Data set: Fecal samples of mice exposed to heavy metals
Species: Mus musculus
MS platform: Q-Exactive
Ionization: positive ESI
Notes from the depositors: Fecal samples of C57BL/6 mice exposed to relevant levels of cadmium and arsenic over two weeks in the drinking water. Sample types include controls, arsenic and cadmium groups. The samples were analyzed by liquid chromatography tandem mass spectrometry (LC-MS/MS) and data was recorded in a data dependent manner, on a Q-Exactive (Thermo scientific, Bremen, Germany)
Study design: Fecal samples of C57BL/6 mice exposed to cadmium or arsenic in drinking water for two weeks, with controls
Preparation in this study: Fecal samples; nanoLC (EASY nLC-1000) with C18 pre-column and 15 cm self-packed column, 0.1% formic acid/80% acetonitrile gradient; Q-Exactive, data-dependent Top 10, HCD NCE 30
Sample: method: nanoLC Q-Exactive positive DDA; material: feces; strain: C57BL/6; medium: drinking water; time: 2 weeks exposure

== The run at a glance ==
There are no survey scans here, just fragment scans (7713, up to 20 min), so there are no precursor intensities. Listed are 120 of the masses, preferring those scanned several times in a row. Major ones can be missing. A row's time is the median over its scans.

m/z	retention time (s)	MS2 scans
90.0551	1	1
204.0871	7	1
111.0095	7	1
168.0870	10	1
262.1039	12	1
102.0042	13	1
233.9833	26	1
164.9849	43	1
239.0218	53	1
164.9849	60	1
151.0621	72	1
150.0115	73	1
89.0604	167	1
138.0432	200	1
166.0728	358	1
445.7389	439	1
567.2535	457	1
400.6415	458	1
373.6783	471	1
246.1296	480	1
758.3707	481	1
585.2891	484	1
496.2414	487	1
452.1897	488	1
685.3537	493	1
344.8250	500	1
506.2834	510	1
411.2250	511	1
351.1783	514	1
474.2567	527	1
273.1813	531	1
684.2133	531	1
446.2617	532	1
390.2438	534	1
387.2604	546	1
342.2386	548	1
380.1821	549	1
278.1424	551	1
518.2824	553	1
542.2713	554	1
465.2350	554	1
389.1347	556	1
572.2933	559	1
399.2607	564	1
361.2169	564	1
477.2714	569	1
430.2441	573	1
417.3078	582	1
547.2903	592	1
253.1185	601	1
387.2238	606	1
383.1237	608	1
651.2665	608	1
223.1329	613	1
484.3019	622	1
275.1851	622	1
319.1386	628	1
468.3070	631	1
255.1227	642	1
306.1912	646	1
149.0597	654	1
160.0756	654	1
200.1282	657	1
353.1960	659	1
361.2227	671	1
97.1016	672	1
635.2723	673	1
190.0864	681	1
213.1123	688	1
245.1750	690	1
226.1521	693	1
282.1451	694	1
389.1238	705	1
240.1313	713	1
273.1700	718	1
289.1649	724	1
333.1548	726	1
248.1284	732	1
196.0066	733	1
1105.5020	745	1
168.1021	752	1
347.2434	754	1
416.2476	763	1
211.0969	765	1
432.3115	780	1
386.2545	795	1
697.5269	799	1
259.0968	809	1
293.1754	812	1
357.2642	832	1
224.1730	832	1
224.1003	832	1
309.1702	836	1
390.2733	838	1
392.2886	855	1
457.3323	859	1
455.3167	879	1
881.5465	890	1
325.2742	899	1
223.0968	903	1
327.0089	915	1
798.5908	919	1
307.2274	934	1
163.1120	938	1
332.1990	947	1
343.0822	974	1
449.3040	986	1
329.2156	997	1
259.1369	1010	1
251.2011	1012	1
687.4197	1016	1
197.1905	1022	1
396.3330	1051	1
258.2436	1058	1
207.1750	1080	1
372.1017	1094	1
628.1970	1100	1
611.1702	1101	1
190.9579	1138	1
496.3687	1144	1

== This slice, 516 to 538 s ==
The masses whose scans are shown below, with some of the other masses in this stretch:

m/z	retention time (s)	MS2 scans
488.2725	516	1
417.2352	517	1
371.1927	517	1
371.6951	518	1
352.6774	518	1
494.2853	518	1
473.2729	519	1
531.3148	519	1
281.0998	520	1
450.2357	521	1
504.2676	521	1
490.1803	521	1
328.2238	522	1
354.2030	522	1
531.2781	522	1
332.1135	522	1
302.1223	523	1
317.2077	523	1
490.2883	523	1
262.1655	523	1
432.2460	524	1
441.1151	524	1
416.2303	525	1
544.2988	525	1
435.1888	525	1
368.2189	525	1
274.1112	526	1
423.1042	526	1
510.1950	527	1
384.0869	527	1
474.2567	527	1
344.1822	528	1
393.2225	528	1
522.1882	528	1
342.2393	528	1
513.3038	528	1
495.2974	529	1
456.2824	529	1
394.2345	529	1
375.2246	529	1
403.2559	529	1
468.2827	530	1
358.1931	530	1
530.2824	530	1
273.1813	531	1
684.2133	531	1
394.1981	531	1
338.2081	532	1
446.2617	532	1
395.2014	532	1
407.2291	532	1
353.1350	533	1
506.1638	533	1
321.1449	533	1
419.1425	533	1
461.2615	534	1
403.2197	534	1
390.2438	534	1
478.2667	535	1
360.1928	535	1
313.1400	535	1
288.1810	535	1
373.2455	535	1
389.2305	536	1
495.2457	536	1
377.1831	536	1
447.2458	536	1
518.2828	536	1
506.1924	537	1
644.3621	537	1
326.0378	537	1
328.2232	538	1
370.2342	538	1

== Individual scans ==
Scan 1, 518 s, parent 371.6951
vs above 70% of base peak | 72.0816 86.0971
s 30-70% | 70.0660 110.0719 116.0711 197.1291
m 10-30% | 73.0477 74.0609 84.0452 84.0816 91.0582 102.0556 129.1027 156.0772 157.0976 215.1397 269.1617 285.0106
Low-mass fragments fit 156.0772 C6H10N3O2+, 129.1027 C6H13N2O+, 116.0711 C5H10NO2+, 110.0719 C5H8N3+, 102.0556 C4H8NO2+, 86.0971 C5H12N+, 84.0816 C5H10N+, 84.0452 C4H6NO+, 74.0609 C3H8NO+, 72.0816 C4H10N+, 70.0660 C4H8N+. Commonly read as 110.0719 (histidine immonium), 86.0971 (leucine or isoleucine immonium), 84.0816 (lysine or pipecolate immonium), though other structures fit.

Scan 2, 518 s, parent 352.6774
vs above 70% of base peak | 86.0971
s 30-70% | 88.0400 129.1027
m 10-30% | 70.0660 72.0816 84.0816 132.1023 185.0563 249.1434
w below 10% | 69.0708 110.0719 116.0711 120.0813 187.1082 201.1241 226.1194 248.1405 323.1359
Low-mass fragments fit 120.0813 C8H10N+, 116.0711 C5H10NO2+, 88.0400 C3H6NO2+, 86.0971 C5H12N+, 84.0816 C5H10N+, 72.0816 C4H10N+, 70.0660 C4H8N+, 69.0708 C5H9+. Commonly read as 86.0971 (leucine or isoleucine immonium), 84.0816 (lysine or pipecolate immonium), 70.0660 (proline immonium), though other structures fit.

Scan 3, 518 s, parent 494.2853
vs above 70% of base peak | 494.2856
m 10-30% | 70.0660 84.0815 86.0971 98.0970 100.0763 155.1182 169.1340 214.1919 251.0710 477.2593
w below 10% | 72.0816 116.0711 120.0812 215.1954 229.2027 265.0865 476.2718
Precursor loses NH3 to 477.2593. Low-mass fragments fit 120.0812 C8H10N+, 116.0711 C5H10NO2+, 100.0763 C5H10NO+, 98.0970 C6H12N+, 86.0971 C5H12N+, 84.0815 C5H10N+, 72.0816 C4H10N+, 70.0660 C4H8N+. Commonly read as 120.0812 (phenylalanine immonium), 86.0971 (leucine or isoleucine immonium), 84.0815 (lysine or pipecolate immonium), though other structures fit.

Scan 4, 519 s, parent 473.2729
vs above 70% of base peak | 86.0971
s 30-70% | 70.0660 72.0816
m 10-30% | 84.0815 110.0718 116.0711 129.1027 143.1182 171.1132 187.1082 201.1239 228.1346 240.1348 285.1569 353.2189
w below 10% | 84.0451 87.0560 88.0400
The ion is C20H37N6O7+. This ion alone may not settle the call.
Fragment ions:
- 70.0660 C4H8N+
- 72.0816 C4H10N+
- 84.0451 C4H6NO+
- 84.0815 C5H10N+
- 86.0971 C5H12N+
- 87.0560 C3H7N2O+
- 88.0400 C3H6NO2+
- 110.0718 C5H8N3+
- 116.0711 C5H10NO2+
- 129.1027 C6H13N2O+
- 143.1182 C7H15N2O+
- 171.1132 C8H15N2O2+
- 187.1082 C8H15N2O3+
- 201.1239 C9H17N2O3+
- 228.1346 C10H18N3O3+
- 240.1348 C11H18N3O3+
- 285.1569 C12H21N4O4+
- 353.2189 C17H29N4O4+

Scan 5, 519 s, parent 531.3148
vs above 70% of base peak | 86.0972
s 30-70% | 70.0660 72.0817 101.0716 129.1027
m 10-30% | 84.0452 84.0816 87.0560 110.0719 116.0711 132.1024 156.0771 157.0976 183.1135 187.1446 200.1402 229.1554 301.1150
Likely formula C23H42N6O8 ([M+H]+, ion C23H43N6O8+). This scan alone may not settle the call.
Fragment ions:
- 70.0660 C4H8N+
- 72.0817 C4H10N+
- 84.0452 C4H6NO+
- 84.0816 C5H10N+
- 86.0972 C5H12N+
- 87.0560 C3H7N2O+
- 101.0716 C4H9N2O+
- 110.0719 C5H8N3+
- 116.0711 C5H10NO2+
- 129.1027 C6H13N2O+
- 132.1024 C6H14NO2+
- 156.0771 C6H10N3O2+
- 157.0976 C7H13N2O2+
- 183.1135 C9H15N2O2+
- 187.1446 C9H19N2O2+
- 200.1402 C9H18N3O2+
- 229.1554 C11H21N2O3+
- 301.1150 C11H17N4O6+

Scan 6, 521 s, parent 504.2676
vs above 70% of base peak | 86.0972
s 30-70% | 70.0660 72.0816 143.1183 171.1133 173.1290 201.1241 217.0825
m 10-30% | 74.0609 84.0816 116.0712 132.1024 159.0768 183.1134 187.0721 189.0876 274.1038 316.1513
Likely formula C21H37N5O9 ([M+H]+, ion C21H38N5O9+). This scan alone may not settle the call.
Fragment ions:
- 70.0660 C4H8N+
- 72.0816 C4H10N+
- 74.0609 C3H8NO+
- 84.0816 C5H10N+
- 86.0972 C5H12N+
- 116.0712 C5H10NO2+
- 132.1024 C6H14NO2+
- 143.1183 C7H15N2O+
- 159.0768 C6H11N2O3+
- 171.1133 C8H15N2O2+
- 173.1290 C8H17N2O2+
- 183.1134 C9H15N2O2+
- 187.0721 C7H11N2O4+
- 189.0876 C7H13N2O4+
- 201.1241 C9H17N2O3+
- 217.0825 C8H13N2O5+
- 274.1038 C10H16N3O6+
- 316.1513 C13H22N3O6+

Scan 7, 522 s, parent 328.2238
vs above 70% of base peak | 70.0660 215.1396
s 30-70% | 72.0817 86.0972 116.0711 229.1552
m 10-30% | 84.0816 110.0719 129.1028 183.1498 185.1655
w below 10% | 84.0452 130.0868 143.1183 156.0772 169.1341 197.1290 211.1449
Tentatively CCC(C)C(NC(=O)C1CCCN1C(=O)C(N)C(C)C)C(=O)O or a related isomer (C16H29N3O4, [M+H]+).
Chance of each structure for C16H29N3O4 [M+H]+:
- CCC(C)C(NC(=O)C1CCCN1C(=O)C(N)C(C)C)C(=O)O: 0.32
- Diprotin B, CC(C)CC(NC(=O)C1CCCN1C(=O)C(N)C(C)C)C(=O)O: 0.21
- Ile-Pro-Val, CCC(C)C(N)C(=O)N1CCCC1C(=O)NC(C(=O)O)C(C)C: 0.04
- other: 0.43
Fragment ions:
- 70.0660 C4H8N+
- 72.0817 C4H10N+
- 84.0452 C4H6NO+
- 84.0816 C5H10N+
- 86.0972 C5H12N+
- 110.0719 C5H8N3+
- 116.0711 C5H10NO2+
- 129.1028 C6H13N2O+
- 130.0868 C6H12NO2+
- 143.1183 C7H15N2O+
- 156.0772 C6H10N3O2+
- 169.1341 C9H17N2O+
- 183.1498 C10H19N2O+
- 185.1655 C10H21N2O+
- 197.1290 C10H17N2O2+
- 211.1449 C11H19N2O2+
- 215.1396 C10H19N2O3+
- 229.1552 C11H21N2O3+

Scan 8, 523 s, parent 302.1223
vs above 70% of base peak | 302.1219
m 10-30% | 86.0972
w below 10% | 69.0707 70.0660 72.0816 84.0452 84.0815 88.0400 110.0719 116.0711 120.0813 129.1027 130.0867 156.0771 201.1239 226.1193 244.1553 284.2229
Low-mass fragments fit 156.0771 C6H10N3O2+, 120.0813 C8H10N+, 116.0711 C5H10NO2+, 110.0719 C5H8N3+, 88.0400 C3H6NO2+, 86.0972 C5H12N+, 84.0815 C5H10N+, 84.0452 C4H6NO+, 72.0816 C4H10N+, 70.0660 C4H8N+, 69.0707 C5H9+. Commonly read as 120.0813 (phenylalanine immonium), 110.0719 (histidine immonium), 86.0972 (leucine or isoleucine immonium), though other structures fit.

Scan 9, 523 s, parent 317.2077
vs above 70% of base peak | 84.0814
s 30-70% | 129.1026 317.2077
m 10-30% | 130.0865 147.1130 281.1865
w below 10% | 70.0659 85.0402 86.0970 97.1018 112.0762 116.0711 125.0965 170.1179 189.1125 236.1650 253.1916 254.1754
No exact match. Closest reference: Lys-C8:0, CCCCCCCC(=O)NC(CCCCN)C(=O)O ([M+H]+ 273.2173), shifted by +43.9898 (+CO2). Formula C15H28N2O5, [M+H]+. The scaffold is a hypothesis.
Fragment ions:
- 84.0814 C5H10N+
- 112.0762 C6H10NO+
- 129.1026 C6H13N2O+
- 130.0865 C6H12NO2+
- 147.1130 C6H15N2O2+
- 254.1754 C14H24NO3+
- 317.2077 C15H29N2O5+ precursor

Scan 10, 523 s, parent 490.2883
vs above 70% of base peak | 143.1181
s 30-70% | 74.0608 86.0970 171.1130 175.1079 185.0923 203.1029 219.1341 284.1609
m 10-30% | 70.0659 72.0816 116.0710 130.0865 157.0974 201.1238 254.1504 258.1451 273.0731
Likely formula C21H39N5O8 ([M+H]+, ion C21H40N5O8+).
Fragment ions:
- 70.0659 C4H8N+
- 72.0816 C4H10N+
- 74.0608 C3H8NO+
- 86.0970 C5H12N+
- 116.0710 C5H10NO2+
- 130.0865 C6H12NO2+
- 143.1181 C7H15N2O+
- 157.0974 C7H13N2O2+
- 171.1130 C8H15N2O2+
- 175.1079 C7H15N2O3+
- 185.0923 C8H13N2O3+
- 201.1238 C9H17N2O3+
- 203.1029 C8H15N2O4+
- 219.1341 C9H19N2O4+
- 254.1504 C12H20N3O3+
- 258.1451 C11H20N3O4+
- 273.0731 C10H13N2O7+
- 284.1609 C13H22N3O4+

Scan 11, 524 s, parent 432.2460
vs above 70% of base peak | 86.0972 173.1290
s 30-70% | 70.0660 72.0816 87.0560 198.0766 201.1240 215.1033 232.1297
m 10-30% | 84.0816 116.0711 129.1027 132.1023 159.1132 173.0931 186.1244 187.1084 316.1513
Likely formula C18H33N5O7 ([M+H]+, ion C18H34N5O7+).
Chance of each structure for C18H33N5O7 [M+H]+:
- CC(C)CC(NC(=O)C(N)CO)C(=O)NC(CC(N)=O)C(=O)NC(C(=O)O)C(C)C (in silico): 0.09
- CCC(C)C(NC(=O)C(N)CO)C(=O)NC(CC(N)=O)C(=O)NC(C(=O)O)C(C)C (in silico): 0.03
- other: 0.88
Fragment ions:
- 70.0660 C4H8N+
- 72.0816 C4H10N+
- 84.0816 C5H10N+
- 86.0972 C5H12N+
- 87.0560 C3H7N2O+
- 116.0711 C5H10NO2+
- 129.1027 C6H13N2O+
- 132.1023 C6H14NO2+
- 159.1132 C7H15N2O2+
- 173.0931 C7H13N2O3+
- 173.1290 C8H17N2O2+
- 186.1244 C8H16N3O2+
- 187.1084 C8H15N2O3+
- 198.0766 C9H12NO4+
- 201.1240 C9H17N2O3+
- 215.1033 C9H15N2O4+
- 232.1297 C9H18N3O4+
- 316.1513 C13H22N3O6+

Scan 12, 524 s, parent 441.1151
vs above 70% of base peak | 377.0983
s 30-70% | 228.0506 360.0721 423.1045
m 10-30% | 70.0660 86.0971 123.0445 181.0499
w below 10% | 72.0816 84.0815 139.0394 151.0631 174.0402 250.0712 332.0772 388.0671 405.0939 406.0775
C18H21N2O11+ fits the precursor's mass; [M+H]+ of C18H20N2O11. Structure not assigned.
Fragment ions:
- 70.0660 C4H8N+
- 72.0816 C4H10N+
- 84.0815 C5H10N+
- 86.0971 C5H12N+
- 123.0445 C7H7O2+
- 139.0394 C7H7O3+
- 174.0402 C6H8NO5+
- 181.0499 C9H9O4+
- 228.0506 C9H10NO6+
- 250.0712 C12H12NO5+
- 332.0772 C16H14NO7+
- 360.0721 C17H14NO8+
- 377.0983 C17H17N2O8+
- 388.0671 C18H14NO9+
- 405.0939 C18H17N2O9+
- 406.0775 C18H16NO10+
- 423.1045 C18H19N2O10+

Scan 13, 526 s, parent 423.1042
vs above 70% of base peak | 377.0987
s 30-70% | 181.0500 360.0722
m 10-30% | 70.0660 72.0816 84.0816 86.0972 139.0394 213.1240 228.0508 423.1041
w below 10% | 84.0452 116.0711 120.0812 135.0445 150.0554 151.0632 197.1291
Comes out with scan 12, and the two masses fit one molecule, C18H20N2O11, as [M+H]+ there and [M+H-H2O]+ here. The ion is then C18H19N2O10+.
Fragment ions:
- 70.0660 C4H8N+
- 72.0816 C4H10N+
- 84.0452 C4H6NO+
- 84.0816 C5H10N+
- 86.0972 C5H12N+
- 116.0711 C5H10NO2+
- 120.0812 C8H10N+
- 135.0445 C8H7O2+
- 139.0394 C7H7O3+
- 150.0554 C8H8NO2+
- 181.0500 C9H9O4+
- 228.0508 C9H10NO6+
- 360.0722 C17H14NO8+
- 377.0987 C17H17N2O8+
- 423.1041 C18H19N2O10+ precursor

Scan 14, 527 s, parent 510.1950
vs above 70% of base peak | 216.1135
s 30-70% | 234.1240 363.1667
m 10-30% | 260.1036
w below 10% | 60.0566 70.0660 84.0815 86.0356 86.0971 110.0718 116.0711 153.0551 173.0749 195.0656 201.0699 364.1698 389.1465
Low-mass fragments fit 116.0711 C5H10NO2+, 70.0660 C4H8N+. Ranked ion formulas (unconfirmed): C19H32N3O13+ 0.16.

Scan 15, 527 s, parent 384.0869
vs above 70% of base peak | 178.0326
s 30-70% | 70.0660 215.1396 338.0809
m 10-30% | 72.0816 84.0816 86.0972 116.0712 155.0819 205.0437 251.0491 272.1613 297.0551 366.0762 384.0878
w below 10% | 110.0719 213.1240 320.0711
Precursor loses H2O to 366.0762. Low-mass fragments fit 116.0712 C5H10NO2+, 110.0719 C5H8N3+, 86.0972 C5H12N+, 84.0816 C5H10N+, 72.0816 C4H10N+, 70.0660 C4H8N+. Commonly read as 86.0972 (leucine or isoleucine immonium), 70.0660 (proline immonium), though other structures fit. Ranked ion formulas (unconfirmed): C16H19FN3O3S2+ 0.18.

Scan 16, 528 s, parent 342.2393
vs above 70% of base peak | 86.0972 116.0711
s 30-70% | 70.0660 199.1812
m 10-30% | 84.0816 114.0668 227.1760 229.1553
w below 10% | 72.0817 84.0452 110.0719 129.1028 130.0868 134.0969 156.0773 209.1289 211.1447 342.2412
Tentatively Ile-Ile-Pro, CCC(C)C(N)C(=O)NC(C(=O)N1CCCC1C(=O)O)C(C)CC or a related isomer (C17H31N3O4, [M+H]+).
Chance of each structure for C17H31N3O4 [M+H]+:
- Ile-Ile-Pro, CCC(C)C(N)C(=O)NC(C(=O)N1CCCC1C(=O)O)C(C)CC: 0.22
- Ile-Leu-Pro, CCC(C)C(N)C(=O)NC(CC(C)C)C(=O)N1CCCC1C(=O)O: 0.08
- Leu-Ile-Pro, CCC(C)C(NC(=O)C(N)CC(C)C)C(=O)N1CCCC1C(=O)O: 0.05
- Leu-Leu-Pro, CC(C)CC(N)C(=O)NC(CC(C)C)C(=O)N1CCCC1C(=O)O: 0.05
- other: 0.60
Fragment ions:
- 70.0660 C4H8N+
- 72.0817 C4H10N+
- 84.0452 C4H6NO+
- 84.0816 C5H10N+
- 86.0972 C5H12N+
- 110.0719 C5H8N3+
- 114.0668 C4H8N3O+
- 116.0711 C5H10NO2+
- 129.1028 C6H13N2O+
- 130.0868 C6H12NO2+
- 134.0969 C9H12N+
- 156.0773 C6H10N3O2+
- 199.1812 C11H23N2O+
- 209.1289 C11H17N2O2+
- 211.1447 C11H19N2O2+
- 227.1760 C12H23N2O2+
- 229.1553 C11H21N2O3+
- 342.2412 C17H32N3O4+ precursor

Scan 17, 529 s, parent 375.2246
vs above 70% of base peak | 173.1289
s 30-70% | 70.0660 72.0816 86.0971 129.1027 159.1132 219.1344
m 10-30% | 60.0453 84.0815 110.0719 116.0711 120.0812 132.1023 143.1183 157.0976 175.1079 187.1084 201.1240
Likely formula C16H30N4O6 ([M+H]+, ion C16H31N4O6+). Likely class: Polypeptides.
Fragment ions:
- 60.0453 C2H6NO+
- 70.0660 C4H8N+
- 72.0816 C4H10N+
- 84.0815 C5H10N+
- 86.0971 C5H12N+
- 110.0719 C5H8N3+
- 116.0711 C5H10NO2+
- 120.0812 C8H10N+
- 129.1027 C6H13N2O+
- 132.1023 C6H14NO2+
- 143.1183 C7H15N2O+
- 157.0976 C7H13N2O2+
- 159.1132 C7H15N2O2+
- 173.1289 C8H17N2O2+
- 175.1079 C7H15N2O3+
- 187.1084 C8H15N2O3+
- 201.1240 C9H17N2O3+
- 219.1344 C9H19N2O4+

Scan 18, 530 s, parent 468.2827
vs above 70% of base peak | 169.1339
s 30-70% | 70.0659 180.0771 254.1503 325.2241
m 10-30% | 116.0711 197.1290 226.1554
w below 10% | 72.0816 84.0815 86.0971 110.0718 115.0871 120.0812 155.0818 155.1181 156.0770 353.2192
Likely formula C22H37N5O6 ([M+H]+, ion C22H38N5O6+). Likely class: Polypeptides.
Fragment ions:
- 70.0659 C4H8N+
- 72.0816 C4H10N+
- 84.0815 C5H10N+
- 86.0971 C5H12N+
- 116.0711 C5H10NO2+
- 155.0818 C7H11N2O2+
- 169.1339 C9H17N2O+
- 180.0771 C8H10N3O2+
- 197.1290 C10H17N2O2+
- 226.1554 C11H20N3O2+
- 254.1503 C12H20N3O3+
- 325.2241 C16H29N4O3+
- 353.2192 C17H29N4O4+

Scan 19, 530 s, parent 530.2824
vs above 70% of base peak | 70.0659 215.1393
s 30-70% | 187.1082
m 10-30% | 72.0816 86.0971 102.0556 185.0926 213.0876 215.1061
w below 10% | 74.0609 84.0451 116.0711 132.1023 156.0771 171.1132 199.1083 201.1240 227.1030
Likely formula C23H39N5O9 ([M+H]+, ion C23H40N5O9+).
Fragment ions:
- 70.0659 C4H8N+
- 72.0816 C4H10N+
- 74.0609 C3H8NO+
- 84.0451 C4H6NO+
- 86.0971 C5H12N+
- 102.0556 C4H8NO2+
- 116.0711 C5H10NO2+
- 132.1023 C6H14NO2+
- 156.0771 C6H10N3O2+
- 171.1132 C8H15N2O2+
- 185.0926 C8H13N2O3+
- 187.1082 C8H15N2O3+
- 199.1083 C9H15N2O3+
- 201.1240 C9H17N2O3+
- 213.0876 C9H13N2O4+
- 215.1061 C12H13N3O+•
- 215.1393 C10H19N2O3+
- 227.1030 C10H15N2O4+

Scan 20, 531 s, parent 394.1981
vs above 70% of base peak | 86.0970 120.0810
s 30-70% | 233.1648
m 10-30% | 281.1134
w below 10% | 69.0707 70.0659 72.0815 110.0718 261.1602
Tentatively Ile-Phe-Asp, CCC(C)C(N)C(=O)NC(Cc1ccccc1)C(=O)NC(CC(=O)O)C(=O)O or a related isomer (C19H27N3O6, [M+H]+).
Fragment ions:
- 70.0659 C4H8N+
- 86.0970 C5H12N+
- 120.0810 C8H10N+
- 261.1602 C15H21N2O2+
- 281.1134 C13H17N2O5+

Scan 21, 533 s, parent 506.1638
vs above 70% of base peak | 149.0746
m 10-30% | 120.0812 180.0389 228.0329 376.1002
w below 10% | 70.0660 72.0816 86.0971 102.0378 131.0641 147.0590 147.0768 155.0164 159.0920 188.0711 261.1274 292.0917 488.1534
Low-mass fragments fit 159.0920 C10H11N2+, 120.0812 C8H10N+, 86.0971 C5H12N+, 72.0816 C4H10N+, 70.0660 C4H8N+.

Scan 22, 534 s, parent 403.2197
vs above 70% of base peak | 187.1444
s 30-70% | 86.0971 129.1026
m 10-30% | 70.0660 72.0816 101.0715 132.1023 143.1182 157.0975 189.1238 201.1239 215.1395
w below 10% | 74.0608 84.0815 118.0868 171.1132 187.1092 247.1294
Likely formula C17H30N4O7 ([M+H]+, ion C17H31N4O7+). This scan alone may not settle the call.
Fragment ions:
- 70.0660 C4H8N+
- 72.0816 C4H10N+
- 74.0608 C3H8NO+
- 84.0815 C5H10N+
- 86.0971 C5H12N+
- 101.0715 C4H9N2O+
- 118.0868 C5H12NO2+
- 129.1026 C6H13N2O+
- 132.1023 C6H14NO2+
- 143.1182 C7H15N2O+
- 157.0975 C7H13N2O2+
- 171.1132 C8H15N2O2+
- 187.1092 C8H15N2O3+
- 187.1444 C9H19N2O2+
- 189.1238 C8H17N2O3+
- 201.1239 C9H17N2O3+
- 215.1395 C10H19N2O3+
- 247.1294 C10H19N2O5+

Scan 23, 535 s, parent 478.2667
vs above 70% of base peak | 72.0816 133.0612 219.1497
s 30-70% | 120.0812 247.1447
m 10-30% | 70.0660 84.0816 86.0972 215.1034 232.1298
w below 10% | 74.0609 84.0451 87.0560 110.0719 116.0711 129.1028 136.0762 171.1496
Likely formula C23H35N5O6 ([M+H]+, ion C23H36N5O6+).
Chance of each structure for C23H35N5O6 [M+H]+:
- CC(C)C(NC(=O)C(N)Cc1ccccc1)C(=O)NC(C(=O)NC(CC(N)=O)C(=O)O)C(C)C (in silico): 0.10
- other: 0.90
Fragment ions:
- 70.0660 C4H8N+
- 72.0816 C4H10N+
- 74.0609 C3H8NO+
- 84.0451 C4H6NO+
- 84.0816 C5H10N+
- 86.0972 C5H12N+
- 87.0560 C3H7N2O+
- 110.0719 C5H8N3+
- 116.0711 C5H10NO2+
- 120.0812 C8H10N+
- 129.1028 C6H13N2O+
- 133.0612 C4H9N2O3+
- 136.0762 C8H10NO+
- 171.1496 C9H19N2O+
- 215.1034 C9H15N2O4+
- 219.1497 C13H19N2O+
- 232.1298 C9H18N3O4+
- 247.1447 C14H19N2O2+

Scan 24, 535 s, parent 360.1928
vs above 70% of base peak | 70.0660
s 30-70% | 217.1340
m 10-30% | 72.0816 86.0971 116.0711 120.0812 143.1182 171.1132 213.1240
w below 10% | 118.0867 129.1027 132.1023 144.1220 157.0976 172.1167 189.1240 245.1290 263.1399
Likely formula C19H25N3O4 ([M+H]+, ion C19H26N3O4+).
Chance of each structure for C19H25N3O4 [M+H]+:
- Pro-Phe-Pro, O=C(NC(Cc1ccccc1)C(=O)N1CCCC1C(=O)O)C1CCCN1: 0.49
- Phe-Pro-Pro, NC(Cc1ccccc1)C(=O)N1CCCC1C(=O)N1CCCC1C(=O)O: 0.06
- other: 0.45
Fragment ions:
- 70.0660 C4H8N+
- 72.0816 C4H10N+
- 86.0971 C5H12N+
- 116.0711 C5H10NO2+
- 118.0867 C5H12NO2+
- 120.0812 C8H10N+
- 129.1027 C6H13N2O+
- 132.1023 C6H14NO2+
- 143.1182 C7H15N2O+
- 157.0976 C7H13N2O2+
- 171.1132 C8H15N2O2+
- 189.1240 C8H17N2O3+
- 213.1240 C10H17N2O3+
- 217.1340 C13H17N2O+
- 245.1290 C14H17N2O2+
- 263.1399 C14H19N2O3+

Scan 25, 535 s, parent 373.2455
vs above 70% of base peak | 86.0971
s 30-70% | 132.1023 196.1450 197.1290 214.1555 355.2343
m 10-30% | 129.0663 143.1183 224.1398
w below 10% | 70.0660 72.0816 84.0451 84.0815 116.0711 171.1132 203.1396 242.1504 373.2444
Likely formula C17H32N4O5 ([M+H]+, ion C17H33N4O5+).
Chance of each structure for C17H32N4O5 [M+H]+:
- Gln-Ile-Leu, CCC(C)C(NC(=O)C(N)CCC(N)=O)C(=O)NC(CC(C)C)C(=O)O: 0.08
- Gln-Leu-Ile, CCC(C)C(NC(=O)C(CC(C)C)NC(=O)C(N)CCC(N)=O)C(=O)O: 0.05
- Gln-Leu-Leu, CC(C)CC(NC(=O)C(CC(C)C)NC(=O)C(N)CCC(N)=O)C(=O)O: 0.05
- other: 0.82
Fragment ions:
- 70.0660 C4H8N+
- 72.0816 C4H10N+
- 84.0451 C4H6NO+
- 84.0815 C5H10N+
- 86.0971 C5H12N+
- 116.0711 C5H10NO2+
- 129.0663 C5H9N2O2+
- 132.1023 C6H14NO2+
- 143.1183 C7H15N2O+
- 171.1132 C8H15N2O2+
- 196.1450 C10H18N3O+
- 197.1290 C10H17N2O2+
- 203.1396 C9H19N2O3+
- 214.1555 C10H20N3O2+
- 224.1398 C11H18N3O2+
- 242.1504 C11H20N3O3+
- 355.2343 C17H31N4O4+
- 373.2444 C17H33N4O5+ precursor

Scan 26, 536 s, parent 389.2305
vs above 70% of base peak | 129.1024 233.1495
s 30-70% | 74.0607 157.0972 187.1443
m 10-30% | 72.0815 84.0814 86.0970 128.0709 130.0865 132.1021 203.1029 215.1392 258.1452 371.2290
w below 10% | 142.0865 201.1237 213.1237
Tentative composition C18H33N2O7+. This scan alone may not settle the call.
Fragment ions:
- 72.0815 C4H10N+
- 74.0607 C3H8NO+
- 84.0814 C5H10N+
- 86.0970 C5H12N+
- 128.0709 C6H10NO2+
- 129.1024 C6H13N2O+
- 130.0865 C6H12NO2+
- 132.1021 C6H14NO2+
- 142.0865 C7H12NO2+
- 157.0972 C7H13N2O2+
- 187.1443 C9H19N2O2+
- 201.1237 C9H17N2O3+
- 203.1029 C8H15N2O4+
- 213.1237 C10H17N2O3+
- 215.1392 C10H19N2O3+

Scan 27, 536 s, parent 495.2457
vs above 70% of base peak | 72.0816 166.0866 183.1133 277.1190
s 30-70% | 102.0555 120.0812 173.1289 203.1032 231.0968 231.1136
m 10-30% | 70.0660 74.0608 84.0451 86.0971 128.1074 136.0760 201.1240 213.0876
Likely formula C23H34N4O8 ([M+H]+, ion C23H35N4O8+).
Chance of each structure for C23H34N4O8 [M+H]+:
- CC(C)C(N)C(=O)NC(C(=O)NC(CCC(=O)O)C(=O)NC(Cc1ccccc1)C(=O)O)C(C)O (in silico): 0.19
- other: 0.81
Fragment ions:
- 70.0660 C4H8N+
- 72.0816 C4H10N+
- 74.0608 C3H8NO+
- 84.0451 C4H6NO+
- 86.0971 C5H12N+
- 102.0555 C4H8NO2+
- 120.0812 C8H10N+
- 128.1074 C7H14NO+
- 136.0760 C8H10NO+
- 166.0866 C9H12NO2+
- 173.1289 C8H17N2O2+
- 183.1133 C9H15N2O2+
- 201.1240 C9H17N2O3+
- 203.1032 C8H15N2O4+
- 213.0876 C9H13N2O4+
- 231.1136 C13H15N2O2+
- 277.1190 C14H17N2O4+

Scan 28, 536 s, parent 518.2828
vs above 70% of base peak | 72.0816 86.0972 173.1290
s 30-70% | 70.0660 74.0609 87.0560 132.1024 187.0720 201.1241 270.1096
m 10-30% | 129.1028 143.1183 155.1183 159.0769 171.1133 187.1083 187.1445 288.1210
Likely formula C22H39N5O9 ([M+H]+, ion C22H40N5O9+).
Fragment ions:
- 70.0660 C4H8N+
- 72.0816 C4H10N+
- 74.0609 C3H8NO+
- 86.0972 C5H12N+
- 87.0560 C3H7N2O+
- 129.1028 C6H13N2O+
- 132.1024 C6H14NO2+
- 143.1183 C7H15N2O+
- 155.1183 C8H15N2O+
- 159.0769 C6H11N2O3+
- 171.1133 C8H15N2O2+
- 173.1290 C8H17N2O2+
- 187.0720 C7H11N2O4+
- 187.1083 C8H15N2O3+
- 187.1445 C9H19N2O2+
- 201.1241 C9H17N2O3+
- 270.1096 C11H16N3O5+
- 288.1210 C11H18N3O6+

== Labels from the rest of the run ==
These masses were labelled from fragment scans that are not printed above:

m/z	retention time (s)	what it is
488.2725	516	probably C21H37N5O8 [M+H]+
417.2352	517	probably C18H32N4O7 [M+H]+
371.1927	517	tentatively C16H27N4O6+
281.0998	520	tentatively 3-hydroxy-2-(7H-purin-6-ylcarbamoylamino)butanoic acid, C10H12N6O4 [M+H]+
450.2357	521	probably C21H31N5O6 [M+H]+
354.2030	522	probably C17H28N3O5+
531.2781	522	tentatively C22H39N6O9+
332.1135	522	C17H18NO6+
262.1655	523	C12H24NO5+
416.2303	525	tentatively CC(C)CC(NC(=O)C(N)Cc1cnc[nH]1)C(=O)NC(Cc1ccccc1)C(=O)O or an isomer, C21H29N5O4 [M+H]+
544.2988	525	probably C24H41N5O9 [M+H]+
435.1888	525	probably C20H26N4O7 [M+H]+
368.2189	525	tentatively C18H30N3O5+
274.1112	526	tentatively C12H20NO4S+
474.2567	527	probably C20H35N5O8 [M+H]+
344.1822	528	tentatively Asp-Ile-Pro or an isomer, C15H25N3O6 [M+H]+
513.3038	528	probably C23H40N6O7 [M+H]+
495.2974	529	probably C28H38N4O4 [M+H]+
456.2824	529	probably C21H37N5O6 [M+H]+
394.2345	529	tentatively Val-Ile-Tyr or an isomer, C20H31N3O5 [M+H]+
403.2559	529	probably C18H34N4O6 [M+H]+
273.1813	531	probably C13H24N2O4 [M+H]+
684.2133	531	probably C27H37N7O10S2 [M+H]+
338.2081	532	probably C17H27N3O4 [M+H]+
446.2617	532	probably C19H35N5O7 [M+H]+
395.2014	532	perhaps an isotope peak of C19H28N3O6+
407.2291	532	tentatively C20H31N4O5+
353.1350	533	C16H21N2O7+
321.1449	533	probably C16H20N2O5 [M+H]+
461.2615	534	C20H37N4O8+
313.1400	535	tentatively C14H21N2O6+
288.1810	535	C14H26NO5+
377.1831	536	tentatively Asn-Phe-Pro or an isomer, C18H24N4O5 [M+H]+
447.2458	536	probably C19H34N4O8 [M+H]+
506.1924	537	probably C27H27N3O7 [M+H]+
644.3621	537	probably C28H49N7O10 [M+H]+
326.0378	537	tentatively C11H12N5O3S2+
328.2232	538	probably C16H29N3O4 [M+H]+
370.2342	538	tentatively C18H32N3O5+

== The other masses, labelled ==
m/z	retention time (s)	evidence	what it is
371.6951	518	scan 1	unknown
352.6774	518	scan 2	unknown
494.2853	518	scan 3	unknown
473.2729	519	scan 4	probably C20H37N6O7+
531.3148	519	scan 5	probably C23H42N6O8 [M+H]+
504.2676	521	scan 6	probably C21H37N5O9 [M+H]+
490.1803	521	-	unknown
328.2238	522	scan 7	tentatively CCC(C)C(NC(=O)C1CCCN1C(=O)C(N)C(C)C)C(=O)O or an isomer, C16H29N3O4 [M+H]+
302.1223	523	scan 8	unknown
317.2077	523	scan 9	probably C15H28N2O5 [M+H]+
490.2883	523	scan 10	probably C21H39N5O8 [M+H]+
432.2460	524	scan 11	probably C18H33N5O7 [M+H]+
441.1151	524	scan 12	probably C18H20N2O11 [M+H]+
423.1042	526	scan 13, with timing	probably [M+H-H2O]+ of the molecule that gives 441.1151 (C18H20N2O11)
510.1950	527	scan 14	unknown
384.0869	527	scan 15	unknown
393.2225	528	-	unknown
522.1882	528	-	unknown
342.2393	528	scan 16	tentatively Ile-Ile-Pro or an isomer, C17H31N3O4 [M+H]+
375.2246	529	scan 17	probably C16H30N4O6 [M+H]+
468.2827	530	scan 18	probably C22H37N5O6 [M+H]+
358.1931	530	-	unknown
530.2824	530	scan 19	probably C23H39N5O9 [M+H]+
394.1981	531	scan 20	tentatively Ile-Phe-Asp or an isomer, C19H27N3O6 [M+H]+
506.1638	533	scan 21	unknown
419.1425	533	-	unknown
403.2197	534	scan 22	probably C17H30N4O7 [M+H]+
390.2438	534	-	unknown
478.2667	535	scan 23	probably C23H35N5O6 [M+H]+
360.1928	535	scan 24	probably C19H25N3O4 [M+H]+
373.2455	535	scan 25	probably C17H32N4O5 [M+H]+
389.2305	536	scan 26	tentatively C18H33N2O7+
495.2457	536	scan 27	probably C23H34N4O8 [M+H]+
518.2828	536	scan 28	probably C22H39N5O9 [M+H]+

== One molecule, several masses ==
- At 524 s, 2 masses probably come from one molecule, C18H20N2O11: 441.1151 [M+H]+ and 423.1042 [M+H-H2O]+.